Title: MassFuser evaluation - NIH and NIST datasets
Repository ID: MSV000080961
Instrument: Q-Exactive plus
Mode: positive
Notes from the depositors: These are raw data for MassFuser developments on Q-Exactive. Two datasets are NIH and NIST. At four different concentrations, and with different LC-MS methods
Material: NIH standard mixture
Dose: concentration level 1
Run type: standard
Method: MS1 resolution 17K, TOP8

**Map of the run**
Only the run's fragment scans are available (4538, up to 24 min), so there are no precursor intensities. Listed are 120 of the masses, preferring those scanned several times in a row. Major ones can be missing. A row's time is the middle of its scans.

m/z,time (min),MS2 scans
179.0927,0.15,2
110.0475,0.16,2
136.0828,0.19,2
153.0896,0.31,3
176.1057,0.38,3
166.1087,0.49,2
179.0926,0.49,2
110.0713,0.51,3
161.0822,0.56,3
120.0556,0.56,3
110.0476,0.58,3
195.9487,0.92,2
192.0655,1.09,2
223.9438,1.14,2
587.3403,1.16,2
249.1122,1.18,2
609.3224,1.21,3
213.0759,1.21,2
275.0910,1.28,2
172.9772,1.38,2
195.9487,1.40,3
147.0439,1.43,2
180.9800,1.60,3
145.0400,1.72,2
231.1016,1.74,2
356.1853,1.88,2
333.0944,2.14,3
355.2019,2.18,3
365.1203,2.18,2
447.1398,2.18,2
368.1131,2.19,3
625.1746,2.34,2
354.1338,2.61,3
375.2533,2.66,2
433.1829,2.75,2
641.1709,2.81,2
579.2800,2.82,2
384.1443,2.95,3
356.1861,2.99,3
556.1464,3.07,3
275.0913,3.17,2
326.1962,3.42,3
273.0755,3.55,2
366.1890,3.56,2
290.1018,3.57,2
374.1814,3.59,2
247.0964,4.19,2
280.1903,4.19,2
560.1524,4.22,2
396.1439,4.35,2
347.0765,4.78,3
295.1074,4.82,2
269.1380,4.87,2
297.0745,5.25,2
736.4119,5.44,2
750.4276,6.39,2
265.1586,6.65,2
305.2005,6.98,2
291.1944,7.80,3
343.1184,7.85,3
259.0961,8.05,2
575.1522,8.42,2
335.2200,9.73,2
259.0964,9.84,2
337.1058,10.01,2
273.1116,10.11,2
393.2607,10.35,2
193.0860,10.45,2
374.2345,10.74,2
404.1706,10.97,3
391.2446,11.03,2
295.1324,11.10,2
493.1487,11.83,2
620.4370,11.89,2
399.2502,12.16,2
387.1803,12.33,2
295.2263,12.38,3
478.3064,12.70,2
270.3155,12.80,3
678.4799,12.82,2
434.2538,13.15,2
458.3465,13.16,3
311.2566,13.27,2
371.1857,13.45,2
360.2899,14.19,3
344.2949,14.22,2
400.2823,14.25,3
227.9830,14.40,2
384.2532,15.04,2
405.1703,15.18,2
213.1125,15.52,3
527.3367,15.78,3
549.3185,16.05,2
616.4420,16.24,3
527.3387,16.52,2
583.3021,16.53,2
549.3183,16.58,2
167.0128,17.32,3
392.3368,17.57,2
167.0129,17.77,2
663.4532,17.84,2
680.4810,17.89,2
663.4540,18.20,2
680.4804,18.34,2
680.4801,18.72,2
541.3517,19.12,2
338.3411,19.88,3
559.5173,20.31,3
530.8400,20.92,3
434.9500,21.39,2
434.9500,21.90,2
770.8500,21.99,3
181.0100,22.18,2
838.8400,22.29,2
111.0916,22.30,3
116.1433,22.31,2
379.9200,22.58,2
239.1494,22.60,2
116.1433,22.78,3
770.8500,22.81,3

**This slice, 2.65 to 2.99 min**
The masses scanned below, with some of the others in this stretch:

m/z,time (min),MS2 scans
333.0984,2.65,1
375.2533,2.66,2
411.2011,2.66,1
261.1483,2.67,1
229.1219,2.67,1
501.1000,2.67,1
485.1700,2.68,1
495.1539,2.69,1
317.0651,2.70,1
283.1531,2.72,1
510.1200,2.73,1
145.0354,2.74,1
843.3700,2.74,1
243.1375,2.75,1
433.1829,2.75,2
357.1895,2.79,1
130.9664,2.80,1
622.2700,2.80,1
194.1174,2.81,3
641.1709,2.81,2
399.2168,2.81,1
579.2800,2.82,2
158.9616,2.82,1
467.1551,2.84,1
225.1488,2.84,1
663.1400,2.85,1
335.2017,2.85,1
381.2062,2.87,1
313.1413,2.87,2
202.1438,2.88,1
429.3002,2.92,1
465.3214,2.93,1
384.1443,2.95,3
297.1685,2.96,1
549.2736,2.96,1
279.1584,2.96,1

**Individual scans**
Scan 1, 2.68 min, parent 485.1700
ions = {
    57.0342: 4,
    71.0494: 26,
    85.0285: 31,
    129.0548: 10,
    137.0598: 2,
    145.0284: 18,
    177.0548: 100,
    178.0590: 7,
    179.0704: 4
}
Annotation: Formula candidates: C28H25N2O6+ 0.21. Fragments with one fitting formula: 129.0548 C6H9O3+, 85.0285 C4H5O2+, 71.0494 C4H7O+.

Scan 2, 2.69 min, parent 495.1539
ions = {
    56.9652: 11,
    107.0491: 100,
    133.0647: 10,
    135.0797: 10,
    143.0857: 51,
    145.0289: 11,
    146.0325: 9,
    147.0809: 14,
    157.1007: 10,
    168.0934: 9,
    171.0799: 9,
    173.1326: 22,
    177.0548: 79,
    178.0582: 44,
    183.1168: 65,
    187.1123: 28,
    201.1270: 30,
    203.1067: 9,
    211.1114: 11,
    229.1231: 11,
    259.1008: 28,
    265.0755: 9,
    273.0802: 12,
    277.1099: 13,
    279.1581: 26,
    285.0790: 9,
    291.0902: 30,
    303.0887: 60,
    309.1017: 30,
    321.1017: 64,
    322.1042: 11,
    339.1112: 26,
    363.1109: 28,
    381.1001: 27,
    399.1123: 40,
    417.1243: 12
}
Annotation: Likely calcium adduct ion: CaC17H32N4O8Cl+.

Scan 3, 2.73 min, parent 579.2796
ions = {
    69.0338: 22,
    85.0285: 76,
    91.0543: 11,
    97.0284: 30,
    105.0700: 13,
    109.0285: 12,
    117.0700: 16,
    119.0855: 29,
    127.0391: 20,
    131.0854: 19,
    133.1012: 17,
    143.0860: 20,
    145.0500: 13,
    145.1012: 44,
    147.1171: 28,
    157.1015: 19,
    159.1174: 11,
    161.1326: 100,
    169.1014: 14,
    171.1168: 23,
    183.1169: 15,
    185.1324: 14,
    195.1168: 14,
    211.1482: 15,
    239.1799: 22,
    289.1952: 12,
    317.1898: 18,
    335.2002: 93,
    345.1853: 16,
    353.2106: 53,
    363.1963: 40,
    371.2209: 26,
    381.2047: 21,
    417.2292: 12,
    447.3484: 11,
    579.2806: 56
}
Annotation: [M+H]+ of C30H42O11; probably Hellebrigenin glucoside, CC12CCC3C(CCC4(O)CC(OC5OC(CO)C(O)C(O)C5O)CCC34C=O)C1(O)CCC2c1ccc(=O)oc1 or a near isomer. Class: Steroids and steroid derivatives.
Peak formulas, by exact mass: m/z 69.0338 C4H5O+; m/z 85.0285 C4H5O2+; m/z 91.0543 C7H7+; m/z 97.0284 C5H5O2+; m/z 105.0700 C8H9+; m/z 109.0285 C6H5O2+; m/z 117.0700 C9H9+; m/z 119.0855 C9H11+; m/z 127.0391 C6H7O3+; m/z 131.0854 C10H11+; m/z 133.1012 C10H13+; m/z 143.0860 C11H11+; m/z 145.0500 C6H9O4+; m/z 145.1012 C11H13+; m/z 147.1171 C11H15+; m/z 157.1015 C12H13+; m/z 159.1174 C12H15+; m/z 161.1326 C12H17+; m/z 169.1014 C13H13+; m/z 171.1168 C13H15+; m/z 183.1169 C14H15+; m/z 185.1324 C14H17+; m/z 195.1168 C15H15+; m/z 211.1482 C16H19+; m/z 239.1799 C18H23+; m/z 289.1952 C22H25+; m/z 317.1898 C23H25O+; m/z 335.2002 C23H27O2+; m/z 353.2106 C23H29O3+; m/z 371.2209 C23H31O4+; m/z 381.2047 C24H29O4+ loss of C6H14O7; m/z 417.2292 C24H33O6+ loss of C6H10O5; m/z 579.2806 C30H43O11+ precursor
Ranked candidates for C30H42O11 [M+H]+: Hellebrigenin glucoside, CC12CCC3C(CCC4(O)CC(OC5OC(CO)C(O)C(O)C5O)CCC34C=O)C1(O)CCC2c1ccc(=O)oc1, p=18%; CC12CCC3C(CCC4CC(OC5OC(CO)C(O)C(O)C5O)CCC43C=O)C1(O)CC(O)C2c1ccc(=O)oc1, p=4%; other, p=78%

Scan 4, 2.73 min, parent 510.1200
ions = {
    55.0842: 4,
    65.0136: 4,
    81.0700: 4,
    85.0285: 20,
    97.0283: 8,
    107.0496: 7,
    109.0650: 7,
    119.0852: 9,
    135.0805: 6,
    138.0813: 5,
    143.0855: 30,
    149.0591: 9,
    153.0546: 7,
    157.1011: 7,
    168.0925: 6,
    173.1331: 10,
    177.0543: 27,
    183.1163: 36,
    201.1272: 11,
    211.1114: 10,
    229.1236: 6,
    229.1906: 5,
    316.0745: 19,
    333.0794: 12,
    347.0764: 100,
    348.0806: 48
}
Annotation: Formula candidates: C26H21FNO9+ 0.25. Fragments with one fitting formula: 173.1331 C13H17+, 157.1011 C12H13+, 153.0546 C8H9O3+, 143.0855 C11H11+, 135.0805 C9H11O+, 119.0852 C9H11+, 109.0650 C7H9O+, 107.0496 C7H7O+, 97.0283 C5H5O2+, 85.0285 C4H5O2+.

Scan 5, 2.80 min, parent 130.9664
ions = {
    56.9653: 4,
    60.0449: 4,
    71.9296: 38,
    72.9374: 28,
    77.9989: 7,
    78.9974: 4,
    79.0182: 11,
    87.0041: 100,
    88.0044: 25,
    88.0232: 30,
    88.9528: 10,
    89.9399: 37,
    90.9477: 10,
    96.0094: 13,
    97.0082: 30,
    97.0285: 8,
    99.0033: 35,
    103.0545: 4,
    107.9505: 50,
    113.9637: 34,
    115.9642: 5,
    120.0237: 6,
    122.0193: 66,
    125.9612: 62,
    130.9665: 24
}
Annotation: Likely iron adduct ion: FeC2H5NO2+.

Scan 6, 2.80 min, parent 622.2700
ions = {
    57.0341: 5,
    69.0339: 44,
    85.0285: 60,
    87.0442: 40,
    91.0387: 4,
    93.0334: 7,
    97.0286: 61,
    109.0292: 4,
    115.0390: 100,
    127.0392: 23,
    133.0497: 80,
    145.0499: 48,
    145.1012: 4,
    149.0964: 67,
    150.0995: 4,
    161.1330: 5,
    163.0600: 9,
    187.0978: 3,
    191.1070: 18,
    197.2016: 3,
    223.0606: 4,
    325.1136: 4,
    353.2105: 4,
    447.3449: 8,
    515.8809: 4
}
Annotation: C27H44NO15+; most likely C27H40O15 as [M+NH4]+. No structure assigned.
Peak formulas, by exact mass: m/z 57.0341 C3H5O+; m/z 69.0339 C4H5O+; m/z 85.0285 C4H5O2+; m/z 87.0442 C4H7O2+; m/z 91.0387 C3H7O3+; m/z 93.0334 C6H5O+; m/z 97.0286 C5H5O2+; m/z 115.0390 C5H7O3+; m/z 127.0392 C6H7O3+; m/z 133.0497 C5H9O4+; m/z 145.0499 C6H9O4+; m/z 145.1012 C11H13+; m/z 149.0964 C10H13O+; m/z 161.1330 C12H17+; m/z 163.0600 C6H11O5+; m/z 191.1070 C12H15O2+; m/z 325.1136 C12H21O10+

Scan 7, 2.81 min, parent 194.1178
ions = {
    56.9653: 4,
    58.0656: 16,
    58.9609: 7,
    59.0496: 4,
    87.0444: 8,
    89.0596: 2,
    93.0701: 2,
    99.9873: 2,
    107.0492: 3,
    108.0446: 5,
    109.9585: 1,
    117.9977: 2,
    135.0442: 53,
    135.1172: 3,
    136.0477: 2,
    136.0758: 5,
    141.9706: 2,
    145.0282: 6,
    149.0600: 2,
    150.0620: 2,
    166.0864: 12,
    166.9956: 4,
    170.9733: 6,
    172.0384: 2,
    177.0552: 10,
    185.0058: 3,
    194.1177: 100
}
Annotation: C11H16NO2+; most likely C11H15NO2 as [M+H]+. No structure assigned.
Peak formulas, by exact mass: m/z 58.0656 C3H8N+ loss of C8H8O2; m/z 59.0496 C3H7O+ loss of C8H9NO; m/z 87.0444 C4H7O2+ loss of C7H9N; m/z 107.0492 C7H7O+ loss of C4H9NO; m/z 108.0446 C6H6NO+ loss of C5H10O; m/z 135.0442 C8H7O2+ loss of C3H9N; m/z 135.1172 C10H15+ loss of CHNO2; m/z 136.0758 C8H10NO+ loss of C3H6O; m/z 166.0864 C9H12NO2+ loss of C2H4; m/z 194.1177 C11H16NO2+ precursor

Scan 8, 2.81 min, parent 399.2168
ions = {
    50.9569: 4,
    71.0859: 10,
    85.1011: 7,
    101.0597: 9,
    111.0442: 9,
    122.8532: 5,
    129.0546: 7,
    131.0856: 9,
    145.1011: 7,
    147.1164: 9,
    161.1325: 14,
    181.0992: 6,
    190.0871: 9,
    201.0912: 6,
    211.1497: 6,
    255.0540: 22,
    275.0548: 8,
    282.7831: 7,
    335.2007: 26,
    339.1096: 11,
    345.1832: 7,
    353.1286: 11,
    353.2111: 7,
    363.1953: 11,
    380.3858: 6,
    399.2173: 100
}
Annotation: The ion is C24H31O5+.
Peak formulas, by exact mass: m/z 71.0859 C5H11+; m/z 85.1011 C6H13+; m/z 101.0597 C5H9O2+; m/z 111.0442 C6H7O2+; m/z 129.0546 C6H9O3+; m/z 131.0856 C10H11+; m/z 145.1011 C11H13+; m/z 147.1164 C11H15+; m/z 161.1325 C12H17+; m/z 201.0912 C13H13O2+ loss of C11H18O3; m/z 335.2007 C23H27O2+ loss of CH2O2 + H2O; m/z 353.2111 C23H29O3+ loss of CH2O2; m/z 363.1953 C24H27O3+ loss of 2 H2O; m/z 399.2173 C24H31O5+ precursor
Ranked candidates for C24H30O5 [M+H]+: CC12CCC3C(CCC4=CC(O)CCC43C=O)C1(O)CCC2c1ccc(=O)oc1, p=15%; CC12CCC3C(CCC4(O)CC(O)CCC34C=O)C1=CCC2c1ccc(=O)oc1, p=11%; other, p=74%

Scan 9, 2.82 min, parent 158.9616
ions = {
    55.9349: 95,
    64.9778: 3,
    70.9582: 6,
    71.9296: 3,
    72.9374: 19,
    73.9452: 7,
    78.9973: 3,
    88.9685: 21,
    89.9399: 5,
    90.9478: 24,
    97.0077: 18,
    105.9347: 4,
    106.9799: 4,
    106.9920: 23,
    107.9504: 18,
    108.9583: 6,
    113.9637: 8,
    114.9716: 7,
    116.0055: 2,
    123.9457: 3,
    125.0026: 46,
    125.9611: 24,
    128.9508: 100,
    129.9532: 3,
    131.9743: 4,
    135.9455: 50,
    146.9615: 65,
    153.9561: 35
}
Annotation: Reads as salt cluster ion.

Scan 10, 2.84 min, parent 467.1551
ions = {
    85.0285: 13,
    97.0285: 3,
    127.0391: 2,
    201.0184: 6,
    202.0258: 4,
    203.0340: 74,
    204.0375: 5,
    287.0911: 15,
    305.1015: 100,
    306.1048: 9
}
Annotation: C22H27O11+; most likely C22H26O11 as [M+H]+. No structure assigned. Class: Coumarins and derivatives.
Peak formulas, by exact mass: m/z 85.0285 C4H5O2+; m/z 203.0340 C11H7O4+; m/z 287.0911 C16H15O5+ loss of C6H12O6; m/z 305.1015 C16H17O6+ loss of C6H10O5
Ranked candidates for C22H26O11 [M+H]+: CC(C)(OC1OC(CO)C(O)C(O)C1O)C(O)COc1c2ccoc2cc2oc(=O)ccc12, p=27%; CC(C)(OC1OC(CO)C(O)C(O)C1O)C(O)COc1c2occc2cc2ccc(=O)oc12, p=4%; other, p=69%

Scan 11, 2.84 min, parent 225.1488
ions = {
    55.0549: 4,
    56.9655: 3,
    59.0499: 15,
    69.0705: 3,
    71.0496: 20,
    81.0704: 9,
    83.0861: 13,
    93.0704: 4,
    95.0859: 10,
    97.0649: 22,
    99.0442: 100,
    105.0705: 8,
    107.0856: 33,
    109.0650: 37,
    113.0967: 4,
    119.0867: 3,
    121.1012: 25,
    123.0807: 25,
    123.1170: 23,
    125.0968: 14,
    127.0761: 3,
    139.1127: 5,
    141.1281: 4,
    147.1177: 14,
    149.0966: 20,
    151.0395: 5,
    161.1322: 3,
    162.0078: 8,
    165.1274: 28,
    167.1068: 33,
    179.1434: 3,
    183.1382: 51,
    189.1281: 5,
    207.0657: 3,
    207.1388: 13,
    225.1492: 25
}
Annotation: The ion is C13H21O3+.
Peak formulas, by exact mass: m/z 59.0499 C3H7O+ loss of C10H14O2; m/z 71.0496 C4H7O+ loss of C9H14O2; m/z 81.0704 C6H9+ loss of C7H12O3; m/z 83.0861 C6H11+ loss of C7H10O3; m/z 95.0859 C7H11+ loss of C6H10O3; m/z 97.0649 C6H9O+ loss of C7H12O2; m/z 99.0442 C5H7O2+ loss of C8H14O; m/z 105.0705 C8H9+ loss of C5H12O3; m/z 107.0856 C8H11+ loss of C5H10O3; m/z 109.0650 C7H9O+ loss of C6H12O2; m/z 121.1012 C9H13+ loss of C4H8O3; m/z 123.0807 C8H11O+ loss of C5H10O2; m/z 123.1170 C9H15+ loss of C4H6O3; m/z 125.0968 C8H13O+ loss of C5H8O2; m/z 139.1127 C9H15O+ loss of C4H6O2; m/z 147.1177 C11H15+ loss of C2H6O3; m/z 149.0966 C10H13O+ loss of C3H8O2; m/z 165.1274 C11H17O+ loss of C2H4O2; m/z 167.1068 C10H15O2+ loss of C3H6O; m/z 183.1382 C11H19O2+ loss of C2H2O; m/z 189.1281 C13H17O+ loss of 2 H2O; m/z 207.1388 C13H19O2+ loss of H2O; m/z 225.1492 C13H21O3+ precursor

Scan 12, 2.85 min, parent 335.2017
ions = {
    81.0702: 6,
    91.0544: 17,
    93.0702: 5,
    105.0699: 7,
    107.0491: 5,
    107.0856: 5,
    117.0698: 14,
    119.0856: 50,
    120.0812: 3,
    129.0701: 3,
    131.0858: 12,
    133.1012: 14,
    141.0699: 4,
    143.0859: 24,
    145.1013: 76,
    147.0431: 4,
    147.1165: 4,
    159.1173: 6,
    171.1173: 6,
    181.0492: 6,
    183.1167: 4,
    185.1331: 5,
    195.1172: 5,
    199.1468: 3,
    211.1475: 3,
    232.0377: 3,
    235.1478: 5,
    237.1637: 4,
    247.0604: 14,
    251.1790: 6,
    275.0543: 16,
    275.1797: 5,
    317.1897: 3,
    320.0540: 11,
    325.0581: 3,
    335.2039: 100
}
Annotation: Formula candidates: C23H27O2+ 0.78. Assuming C23H27O2+: assigned ions: 317.1897 C23H25O+, 275.1797 C21H23+, 251.1790 C19H23+, 237.1637 C18H21+, 235.1478 C18H19+, 211.1475 C16H19+, 195.1172 C15H15+, 185.1331 C14H17+, 183.1167 C14H15+, 171.1173 C13H15+, 159.1173 C12H15+, 147.1165 C11H15+, 147.0431 C9H7O2+, 145.1013 C11H13+, 143.0859 C11H11+, 141.0699 C11H9+, 133.1012 C10H13+, 131.0858 C10H11+, 129.0701 C10H9+, 119.0856 C9H11+, 117.0698 C9H9+, 107.0856 C8H11+, 107.0491 C7H7O+, 105.0699 C8H9+, 93.0702 C7H9+, 91.0544 C7H7+, 81.0702 C6H9+.

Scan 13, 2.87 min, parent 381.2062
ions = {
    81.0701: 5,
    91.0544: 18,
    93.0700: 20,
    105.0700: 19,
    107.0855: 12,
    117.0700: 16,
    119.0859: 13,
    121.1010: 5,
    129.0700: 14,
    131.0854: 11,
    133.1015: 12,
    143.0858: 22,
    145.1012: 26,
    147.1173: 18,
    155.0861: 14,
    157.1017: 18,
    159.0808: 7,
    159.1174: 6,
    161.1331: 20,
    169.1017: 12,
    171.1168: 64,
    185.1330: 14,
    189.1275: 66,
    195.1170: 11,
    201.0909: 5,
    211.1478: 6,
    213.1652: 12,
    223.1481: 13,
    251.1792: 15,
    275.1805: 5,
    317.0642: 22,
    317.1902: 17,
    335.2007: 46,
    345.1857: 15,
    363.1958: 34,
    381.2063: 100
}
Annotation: The ion is C24H29O4+.
Peak formulas, by exact mass: m/z 81.0701 C6H9+; m/z 91.0544 C7H7+; m/z 93.0700 C7H9+; m/z 105.0700 C8H9+; m/z 107.0855 C8H11+; m/z 117.0700 C9H9+; m/z 119.0859 C9H11+; m/z 121.1010 C9H13+; m/z 129.0700 C10H9+; m/z 131.0854 C10H11+; m/z 133.1015 C10H13+; m/z 143.0858 C11H11+; m/z 145.1012 C11H13+; m/z 147.1173 C11H15+; m/z 155.0861 C12H11+; m/z 157.1017 C12H13+; m/z 159.0808 C11H11O+; m/z 159.1174 C12H15+; m/z 161.1331 C12H17+; m/z 169.1017 C13H13+; m/z 171.1168 C13H15+; m/z 185.1330 C14H17+ loss of C10H12O4; m/z 189.1275 C13H17O+ loss of C11H12O3; m/z 195.1170 C15H15+ loss of C9H14O4; m/z 201.0909 C13H13O2+ loss of C11H16O2; m/z 211.1478 C16H19+ loss of C8H10O4; m/z 223.1481 C17H19+ loss of C7H10O4; m/z 251.1792 C19H23+ loss of C5H6O4; m/z 275.1805 C21H23+ loss of C3H6O4; m/z 317.1902 C23H25O+ loss of CH2O2 + H2O; m/z 335.2007 C23H27O2+ loss of CH2O2; m/z 345.1857 C24H25O2+ loss of 2 H2O; m/z 363.1958 C24H27O3+ loss of H2O; m/z 381.2063 C24H29O4+ precursor

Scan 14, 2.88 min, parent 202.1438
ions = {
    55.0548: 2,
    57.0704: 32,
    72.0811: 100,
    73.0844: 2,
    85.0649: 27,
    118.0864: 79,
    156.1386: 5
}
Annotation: C10H20NO3+; most likely C10H19NO3 as [M+H]+. No structure assigned.
Peak formulas, by exact mass: m/z 57.0704 C4H9+ loss of C6H11NO3; m/z 72.0811 C4H10N+ loss of C6H10O3; m/z 85.0649 C5H9O+ loss of C5H11NO2; m/z 118.0864 C5H12NO2+ loss of C5H8O; m/z 156.1386 C9H18NO+ loss of CH2O2
Ranked candidates for C10H19NO3 [M+H]+: 3-methyl-2-(2-methylbutanoylamino)butanoic acid, CCC(C)C(=O)NC(C(=O)O)C(C)C (in silico), p=7%; CC(C)CC(=O)NC(C(=O)O)C(C)C, p=4%; other, p=89%

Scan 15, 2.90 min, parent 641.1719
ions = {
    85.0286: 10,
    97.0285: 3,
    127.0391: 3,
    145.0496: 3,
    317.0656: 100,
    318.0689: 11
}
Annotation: C28H33O17+; most likely C28H32O17 as [M+H]+. No structure assigned.
Peak formulas, by exact mass: m/z 85.0286 C4H5O2+; m/z 317.0656 C16H13O7+

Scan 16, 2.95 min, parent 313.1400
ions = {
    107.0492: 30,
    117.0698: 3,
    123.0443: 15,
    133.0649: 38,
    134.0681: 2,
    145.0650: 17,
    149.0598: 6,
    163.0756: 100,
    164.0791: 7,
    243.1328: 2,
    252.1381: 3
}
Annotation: Formula candidates: C14H21N2O6+ 0.67. If right, neutral C14H20N2O6, [M+H]+. Assuming C14H21N2O6+: fragments: 163.0756 C10H11O2+, 149.0598 C9H9O2+, 145.0650 C10H9O+, 133.0649 C9H9O+, 123.0443 C7H7O2+, 107.0492 C7H7O+.

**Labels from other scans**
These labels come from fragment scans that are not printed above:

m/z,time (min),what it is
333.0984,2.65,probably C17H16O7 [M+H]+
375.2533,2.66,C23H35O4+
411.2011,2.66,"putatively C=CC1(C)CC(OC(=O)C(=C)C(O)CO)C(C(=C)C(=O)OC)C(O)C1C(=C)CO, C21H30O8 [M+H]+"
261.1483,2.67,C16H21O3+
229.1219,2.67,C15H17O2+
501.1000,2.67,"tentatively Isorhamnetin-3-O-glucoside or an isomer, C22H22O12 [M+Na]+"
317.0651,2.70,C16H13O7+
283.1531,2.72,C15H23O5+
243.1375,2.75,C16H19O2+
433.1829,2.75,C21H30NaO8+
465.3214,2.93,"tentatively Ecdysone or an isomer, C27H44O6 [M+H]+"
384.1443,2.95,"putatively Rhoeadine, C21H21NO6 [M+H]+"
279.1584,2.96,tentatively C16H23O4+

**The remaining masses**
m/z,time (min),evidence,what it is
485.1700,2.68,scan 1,not assigned
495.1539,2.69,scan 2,probably a calcium adduct ion
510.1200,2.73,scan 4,not assigned
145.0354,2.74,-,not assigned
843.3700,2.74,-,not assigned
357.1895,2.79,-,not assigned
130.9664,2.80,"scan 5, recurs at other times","probably an iron adduct ion (perhaps background, or a peak's tail)"
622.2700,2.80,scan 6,probably C27H40O15 [M+NH4]+
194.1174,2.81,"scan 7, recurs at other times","probably C11H15NO2 [M+H]+ (perhaps background, or a peak's tail)"
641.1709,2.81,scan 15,probably C28H32O17 [M+H]+
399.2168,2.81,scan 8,C24H31O5+
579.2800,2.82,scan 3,"likely Hellebrigenin glucoside or an isomer, C30H42O11 [M+H]+"
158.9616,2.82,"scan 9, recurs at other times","probably a salt cluster ion (perhaps background, or a peak's tail)"
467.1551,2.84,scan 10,probably C22H26O11 [M+H]+
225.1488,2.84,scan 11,C13H21O3+
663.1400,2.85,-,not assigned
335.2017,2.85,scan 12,not assigned
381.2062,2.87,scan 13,C24H29O4+
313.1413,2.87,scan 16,not assigned
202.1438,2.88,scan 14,probably C10H19NO3 [M+H]+
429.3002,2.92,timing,probably [M+H-2H2O]+ of the molecule that gives 465.3214 (tentatively Ecdysone or an isomer)
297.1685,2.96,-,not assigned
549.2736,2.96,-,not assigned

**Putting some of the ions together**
- At 2.93 min, 2 masses probably come from one molecule, tentatively Ecdysone or an isomer (C27H44O6): 465.3214 [M+H]+ and 429.3002 [M+H-2H2O]+.